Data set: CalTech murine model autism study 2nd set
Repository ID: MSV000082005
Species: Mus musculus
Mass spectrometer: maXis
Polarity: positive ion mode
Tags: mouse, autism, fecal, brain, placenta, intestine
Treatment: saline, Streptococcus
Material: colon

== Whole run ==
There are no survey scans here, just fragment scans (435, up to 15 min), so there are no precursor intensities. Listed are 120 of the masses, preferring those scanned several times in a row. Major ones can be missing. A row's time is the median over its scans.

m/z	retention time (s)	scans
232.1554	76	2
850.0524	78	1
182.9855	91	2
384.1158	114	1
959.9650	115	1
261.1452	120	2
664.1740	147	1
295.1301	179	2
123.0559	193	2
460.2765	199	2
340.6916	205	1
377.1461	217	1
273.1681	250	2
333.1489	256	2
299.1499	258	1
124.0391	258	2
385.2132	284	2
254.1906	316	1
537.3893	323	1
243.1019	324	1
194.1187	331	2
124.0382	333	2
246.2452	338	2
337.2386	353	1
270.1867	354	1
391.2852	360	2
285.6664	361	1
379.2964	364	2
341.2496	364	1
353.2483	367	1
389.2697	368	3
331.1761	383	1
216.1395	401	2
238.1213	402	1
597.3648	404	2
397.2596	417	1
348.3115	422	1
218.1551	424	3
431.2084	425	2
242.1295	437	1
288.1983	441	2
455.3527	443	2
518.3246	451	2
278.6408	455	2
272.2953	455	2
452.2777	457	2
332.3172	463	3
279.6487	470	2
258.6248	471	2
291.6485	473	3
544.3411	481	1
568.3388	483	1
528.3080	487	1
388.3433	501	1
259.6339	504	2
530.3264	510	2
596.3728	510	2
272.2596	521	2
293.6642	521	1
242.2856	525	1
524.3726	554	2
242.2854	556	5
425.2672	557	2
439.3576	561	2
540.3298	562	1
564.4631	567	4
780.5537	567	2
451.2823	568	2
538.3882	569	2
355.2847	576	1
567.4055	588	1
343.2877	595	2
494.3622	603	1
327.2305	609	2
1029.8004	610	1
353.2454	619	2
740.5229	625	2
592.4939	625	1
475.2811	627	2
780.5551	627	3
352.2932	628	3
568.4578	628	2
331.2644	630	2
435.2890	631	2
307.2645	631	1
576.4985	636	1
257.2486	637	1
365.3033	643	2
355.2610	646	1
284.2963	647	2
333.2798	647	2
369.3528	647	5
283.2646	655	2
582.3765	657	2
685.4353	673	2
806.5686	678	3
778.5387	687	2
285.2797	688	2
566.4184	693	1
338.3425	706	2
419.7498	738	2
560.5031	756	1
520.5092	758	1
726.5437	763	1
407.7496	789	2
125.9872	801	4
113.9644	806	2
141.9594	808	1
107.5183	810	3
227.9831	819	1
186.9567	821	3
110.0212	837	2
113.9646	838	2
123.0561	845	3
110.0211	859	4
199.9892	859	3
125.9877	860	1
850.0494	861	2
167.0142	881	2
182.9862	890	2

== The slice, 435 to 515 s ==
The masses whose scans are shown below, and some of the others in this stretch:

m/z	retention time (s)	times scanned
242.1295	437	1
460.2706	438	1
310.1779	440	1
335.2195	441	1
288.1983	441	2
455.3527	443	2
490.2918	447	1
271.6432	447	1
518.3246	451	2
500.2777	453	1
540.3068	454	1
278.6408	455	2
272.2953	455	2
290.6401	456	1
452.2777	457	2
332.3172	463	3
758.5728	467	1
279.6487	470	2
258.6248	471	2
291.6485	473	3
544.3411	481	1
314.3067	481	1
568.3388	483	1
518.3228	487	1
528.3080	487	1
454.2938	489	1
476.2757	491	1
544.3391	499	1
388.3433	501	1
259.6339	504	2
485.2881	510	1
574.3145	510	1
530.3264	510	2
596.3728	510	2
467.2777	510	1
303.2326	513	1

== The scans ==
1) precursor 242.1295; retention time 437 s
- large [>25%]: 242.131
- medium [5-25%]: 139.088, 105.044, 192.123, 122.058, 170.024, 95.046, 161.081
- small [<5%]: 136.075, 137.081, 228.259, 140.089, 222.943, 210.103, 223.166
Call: Best ion formula, uncertain: C14H16N3O+.

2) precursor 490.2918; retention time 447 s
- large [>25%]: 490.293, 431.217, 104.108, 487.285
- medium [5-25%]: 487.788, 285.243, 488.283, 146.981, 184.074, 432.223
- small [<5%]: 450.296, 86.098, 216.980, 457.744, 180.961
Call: Lipid LPC 14:0 (C22H46NO7P, [M+Na]+); chains and positions are not fixed. (p = 0.98).
Peaks:
86.098 = C5H12N+
104.108 = C5H14NO+
285.243 = C17H33O3+
431.217 = C19H37NaO7P+ (C3H9N lost)
490.293 = C22H46NNaO7P+ (precursor)

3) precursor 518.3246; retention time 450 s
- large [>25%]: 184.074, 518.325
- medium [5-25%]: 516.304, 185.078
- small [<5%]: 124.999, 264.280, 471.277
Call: Level 3: LPC 18:3 | C26H48NO7P | [M+H]+.
Peaks:
184.074 = C5H15NO4P+
518.325 = C26H49NO7P+ (precursor)

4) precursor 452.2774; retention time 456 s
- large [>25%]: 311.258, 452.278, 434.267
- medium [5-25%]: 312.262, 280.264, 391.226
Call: Lipid: LPE 16:1 (C21H42NO7P, [M+H]+).
Peaks:
280.264 = C18H34NO+
311.258 = C19H35O3+
391.226 = C19H36O6P+ (C2H7NO lost)
434.267 = C21H41NO6P+ (H2O lost)
452.278 = C21H43NO7P+ (precursor)

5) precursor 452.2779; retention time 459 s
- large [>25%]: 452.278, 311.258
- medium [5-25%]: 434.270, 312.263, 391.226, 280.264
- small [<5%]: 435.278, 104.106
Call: Level 3: LPE 16:1 | C21H42NO7P | [M+H]+.
Peaks:
280.264 = C18H34NO+
311.258 = C19H35O3+
391.226 = C19H36O6P+ (C2H7NO lost)
434.270 = C21H41NO6P+ (H2O lost)
452.278 = C21H43NO7P+ (precursor)

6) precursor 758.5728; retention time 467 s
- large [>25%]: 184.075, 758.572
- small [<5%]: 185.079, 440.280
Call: [M+H]+ of PC 34:2, C42H80NO8P (rule-based lipid annotation).
Peaks:
184.075 = C5H15NO4P+
440.280 = C20H43NO7P+
758.572 = C42H81NO8P+ (precursor)

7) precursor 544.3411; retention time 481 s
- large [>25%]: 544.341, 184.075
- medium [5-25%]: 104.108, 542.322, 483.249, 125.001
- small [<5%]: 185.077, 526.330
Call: LPC 20:4, C28H50NO7P, [M+H]+; lysophosphatidylcholine by its class-specific fragments.
Peaks:
104.108 = C5H14NO+
125.001 = C2H6O4P+
184.075 = C5H15NO4P+
526.330 = C28H49NO6P+ (H2O lost)
544.341 = C28H51NO7P+ (precursor)

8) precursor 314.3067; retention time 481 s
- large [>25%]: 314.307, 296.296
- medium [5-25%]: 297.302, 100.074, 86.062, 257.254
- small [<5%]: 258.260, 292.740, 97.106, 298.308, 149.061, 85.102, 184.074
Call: Ion C19H40NO2+, likely [M+H]+ of C19H39NO2; structure open. (p = 0.94).
Peaks:
85.102 = C6H13+
296.296 = C19H38NO+ (H2O lost)
314.307 = C19H40NO2+ (precursor)

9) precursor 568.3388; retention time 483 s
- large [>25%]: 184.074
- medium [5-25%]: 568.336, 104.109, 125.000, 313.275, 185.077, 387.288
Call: LPC 22:6, C30H50NO7P, [M+H]+; lysophosphatidylcholine by its class-specific fragments.
Peaks:
125.000 = C2H6O4P+
184.074 = C5H15NO4P+
313.275 = C19H37O3+

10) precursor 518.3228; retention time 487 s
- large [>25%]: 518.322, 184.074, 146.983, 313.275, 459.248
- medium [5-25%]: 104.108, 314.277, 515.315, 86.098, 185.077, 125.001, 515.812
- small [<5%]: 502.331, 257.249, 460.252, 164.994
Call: Composition C24H50NNaO7P+; not identified further. (p = 1.00). Class: Glycerophospholipids.
Peaks:
86.098 = C5H12N+
104.108 = C5H14NO+
146.983 = C2H5NaO4P+
164.994 = C2H7NaO5P+
257.249 = C16H33O2+
313.275 = C19H37O3+
459.248 = C21H41NaO7P+ (C3H9N lost)

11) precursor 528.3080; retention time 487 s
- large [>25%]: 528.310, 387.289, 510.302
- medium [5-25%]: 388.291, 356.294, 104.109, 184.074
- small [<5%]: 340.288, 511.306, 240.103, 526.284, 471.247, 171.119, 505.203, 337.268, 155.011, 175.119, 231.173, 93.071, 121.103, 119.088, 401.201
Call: Best ion formula, uncertain: C27H47NO7P+. (p = 0.74).
Peaks:
93.071 = C7H9+
104.109 = C5H14NO+
121.103 = C9H13+
155.011 = C3H8O5P+
171.119 = C13H15+
184.074 = C5H15NO4P+
240.103 = C15H14NO2+
340.288 = C20H38NO3+
387.289 = C25H39O3+
510.302 = C27H45NO6P+ (H2O lost)
528.310 = C27H47NO7P+ (precursor)

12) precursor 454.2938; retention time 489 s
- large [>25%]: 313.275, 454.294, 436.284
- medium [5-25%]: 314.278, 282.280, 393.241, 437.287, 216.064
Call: lysophosphatidylethanolamine; LPE 16:0; C21H44NO7P; [M+H]+.
Peaks:
216.064 = C5H15NO6P+
282.280 = C18H36NO+
313.275 = C19H37O3+
393.241 = C19H38O6P+ (C2H7NO lost)
436.284 = C21H43NO6P+ (H2O lost)
454.294 = C21H45NO7P+ (precursor)

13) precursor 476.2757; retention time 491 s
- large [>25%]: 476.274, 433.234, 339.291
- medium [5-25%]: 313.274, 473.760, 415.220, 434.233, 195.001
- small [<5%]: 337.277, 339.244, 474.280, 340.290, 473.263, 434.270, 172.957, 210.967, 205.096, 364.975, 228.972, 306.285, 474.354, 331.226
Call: Appears at about the same time as scan 12, and together they fit one molecule, C21H44NO7P, as [M+H]+ there and [M+Na]+ here. Probably LPE 16:0, C21H44NO7P, as [M+Na]+. (p = 0.73).
Peaks:
313.274 = C19H37O3+
339.291 = C19H40NaO3+
433.234 = C19H39NaO7P+ (C2H5N lost)
434.233 = C18H38NNaO7P+ (C3H6 lost)
476.274 = C21H44NNaO7P+ (precursor)

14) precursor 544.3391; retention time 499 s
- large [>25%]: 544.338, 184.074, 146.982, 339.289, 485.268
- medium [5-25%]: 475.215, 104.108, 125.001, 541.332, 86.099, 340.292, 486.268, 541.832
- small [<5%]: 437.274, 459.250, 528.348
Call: Composition C26H52NNaO7P+; not identified further. (p = 0.95). Class: Glycerophospholipids.
Peaks:
104.108 = C5H14NO+
146.982 = C2H5NaO4P+
459.250 = C21H41NaO7P+ (C5H11N lost)
485.268 = C23H43NaO7P+ (C3H9N lost)
544.338 = C26H52NNaO7P+ (precursor)

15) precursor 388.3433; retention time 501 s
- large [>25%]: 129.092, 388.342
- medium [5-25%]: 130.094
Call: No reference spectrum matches. Formula candidates: C22H46NO4+, score 0.65.

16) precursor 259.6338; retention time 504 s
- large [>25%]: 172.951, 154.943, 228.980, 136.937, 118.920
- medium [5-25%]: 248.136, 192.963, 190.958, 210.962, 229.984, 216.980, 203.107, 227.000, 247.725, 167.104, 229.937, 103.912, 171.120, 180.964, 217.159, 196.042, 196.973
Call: Likely inorganic or metal-containing ion. A better scan would help confirm this. (p = 0.78)

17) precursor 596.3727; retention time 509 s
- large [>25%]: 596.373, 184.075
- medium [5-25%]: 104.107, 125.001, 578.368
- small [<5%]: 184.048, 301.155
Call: Fragments are those of a lysophosphatidylcholine. Mass fits LPC 24:6, C32H54NO7P, as [M+H]+. The chain is known only by its carbons and double bonds.
Peaks:
104.107 = C5H14NO+
125.001 = C2H6O4P+
184.075 = C5H15NO4P+
578.368 = C32H53NO6P+ (H2O lost)

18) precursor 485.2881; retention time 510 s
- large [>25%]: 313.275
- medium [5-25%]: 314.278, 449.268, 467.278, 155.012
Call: LPG 16:0, C22H45O9P, [M+H]+ (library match). Branching and the place of the chain on the backbone are not determined. Compound class: lysophosphatidylglycerol.
Peaks:
155.012 = C3H8O5P+
313.275 = C19H37O3+
449.268 = C22H42O7P+ (2 H2O lost)

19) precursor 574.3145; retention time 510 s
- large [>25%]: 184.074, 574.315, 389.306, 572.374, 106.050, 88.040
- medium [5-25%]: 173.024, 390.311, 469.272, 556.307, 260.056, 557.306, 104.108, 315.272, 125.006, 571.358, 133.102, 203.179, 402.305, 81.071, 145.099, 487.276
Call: Lipid LPS 22:4 (C28H48NO9P, [M+H]+); chains and positions are not fixed. (p = 0.93).
Peaks:
81.071 = C6H9+
88.040 = C3H6NO2+
104.108 = C5H14NO+
106.050 = C3H8NO3+
133.102 = C10H13+
184.074 = C5H15NO4P+
315.272 = C22H35O+
389.306 = C25H41O3+
402.305 = C25H40NO3+
469.272 = C25H42O6P+
556.307 = C28H47NO8P+ (H2O lost)
574.315 = C28H49NO9P+ (precursor)

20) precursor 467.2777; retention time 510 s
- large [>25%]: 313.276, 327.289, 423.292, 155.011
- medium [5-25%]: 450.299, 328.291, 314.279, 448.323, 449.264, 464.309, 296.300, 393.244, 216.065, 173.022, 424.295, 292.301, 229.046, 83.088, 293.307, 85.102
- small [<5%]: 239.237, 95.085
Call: Appears at about the same time as scan 18, and together they fit one molecule, C22H45O9P, as [M+H]+ there and [M+H-H2O]+ here. Tentatively the lipid LPG 16:0 (C22H45O9P, [M+H-H2O]+). (p = 0.55).
Peaks:
85.102 = C6H13+
95.085 = C7H11+
155.011 = C3H8O5P+
173.022 = C3H10O6P+
239.237 = C16H31O+
313.276 = C19H37O3+
327.289 = C20H39O3+
393.244 = C19H38O6P+ (C3H6O2 lost)
423.292 = C21H44O6P+ (CO2 lost)

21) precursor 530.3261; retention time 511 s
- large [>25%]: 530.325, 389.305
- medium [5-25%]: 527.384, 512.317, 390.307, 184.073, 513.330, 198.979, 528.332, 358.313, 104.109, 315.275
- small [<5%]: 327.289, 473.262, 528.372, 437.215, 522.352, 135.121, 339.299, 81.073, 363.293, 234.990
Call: Best ion formula, uncertain: C27H49NO7P+. (p = 0.80). Class: Glycerophospholipids.
Peaks:
104.109 = C5H14NO+
358.313 = C24H40NO+
363.293 = C23H39O3+
389.305 = C25H41O3+
512.317 = C27H47NO6P+ (H2O lost)
530.325 = C27H49NO7P+ (precursor)

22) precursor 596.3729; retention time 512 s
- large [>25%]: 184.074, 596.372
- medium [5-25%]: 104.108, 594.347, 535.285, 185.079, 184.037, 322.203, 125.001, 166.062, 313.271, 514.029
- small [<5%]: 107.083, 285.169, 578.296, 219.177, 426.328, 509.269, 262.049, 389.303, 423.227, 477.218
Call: Lipid: LPC 24:6 (C32H54NO7P, [M+H]+).
Peaks:
104.108 = C5H14NO+
125.001 = C2H6O4P+
184.037 = C4H11NO5P+
184.074 = C5H15NO4P+
219.177 = C15H23O+
262.049 = C9H13NO6P+
322.203 = C18H28NO4+
509.269 = C27H42O7P+ (C5H13N lost)
596.372 = C32H55NO7P+ (precursor)

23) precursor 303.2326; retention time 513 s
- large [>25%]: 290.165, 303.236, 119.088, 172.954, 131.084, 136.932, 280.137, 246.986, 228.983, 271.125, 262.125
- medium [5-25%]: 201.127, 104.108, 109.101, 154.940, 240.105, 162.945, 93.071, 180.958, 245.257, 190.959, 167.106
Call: Best ion formula, uncertain: C20H31O2+. Some main peaks are unassigned, so the spectrum may be mixed.

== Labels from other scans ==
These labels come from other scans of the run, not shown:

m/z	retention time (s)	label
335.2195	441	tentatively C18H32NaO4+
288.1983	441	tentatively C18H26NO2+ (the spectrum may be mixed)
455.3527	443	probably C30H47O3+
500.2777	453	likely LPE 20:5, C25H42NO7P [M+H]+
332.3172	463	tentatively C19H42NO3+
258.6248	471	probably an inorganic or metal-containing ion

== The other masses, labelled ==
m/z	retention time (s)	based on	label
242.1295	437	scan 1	tentatively C14H16N3O+
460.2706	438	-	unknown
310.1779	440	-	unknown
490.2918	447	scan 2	LPC 14:0, C22H46NO7P [M+Na]+
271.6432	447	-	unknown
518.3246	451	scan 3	LPC 18:3, C26H48NO7P [M+H]+
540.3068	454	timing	probably [M+Na]+ of the molecule that gives 518.3246 (LPC 18:3)
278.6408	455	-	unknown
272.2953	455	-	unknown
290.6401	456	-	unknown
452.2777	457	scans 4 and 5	LPE 16:1, C21H42NO7P [M+H]+
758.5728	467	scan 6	PC 34:2, C42H80NO8P [M+H]+
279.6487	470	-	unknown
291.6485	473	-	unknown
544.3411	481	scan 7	LPC 20:4, C28H50NO7P [M+H]+
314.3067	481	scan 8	probably C19H39NO2 [M+H]+
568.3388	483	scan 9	LPC 22:6, C30H50NO7P [M+H]+
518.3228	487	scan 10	C24H50NNaO7P+
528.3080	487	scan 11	tentatively C27H47NO7P+
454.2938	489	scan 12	LPE 16:0, C21H44NO7P [M+H]+
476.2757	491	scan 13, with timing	probably [M+Na]+ of the molecule that gives 454.2938 (LPE 16:0)
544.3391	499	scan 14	C26H52NNaO7P+
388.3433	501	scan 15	unknown
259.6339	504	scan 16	probably an inorganic or metal-containing ion
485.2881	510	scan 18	putatively LPG 16:0, C22H45O9P [M+H]+
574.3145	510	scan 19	LPS 22:4, C28H48NO9P [M+H]+
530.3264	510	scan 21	tentatively C27H49NO7P+
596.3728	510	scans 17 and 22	LPC 24:6, C32H54NO7P [M+H]+
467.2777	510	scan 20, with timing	probably [M+H-H2O]+ of the molecule that gives 485.2881 (putatively LPG 16:0)
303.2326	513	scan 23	tentatively C20H31O2+ (the spectrum may be mixed)

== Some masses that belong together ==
- At 451 s, 2 masses probably come from one molecule, LPC 18:3 (C26H48NO7P): 518.3246 [M+H]+ and 540.3068 [M+Na]+.
- At 489 s, 2 masses probably come from one molecule, LPE 16:0 (C21H44NO7P): 454.2938 [M+H]+ and 476.2757 [M+Na]+.
- At 510 s, 2 masses probably come from one molecule, putatively LPG 16:0 (C22H45O9P): 485.2881 [M+H]+ and 467.2777 [M+H-H2O]+.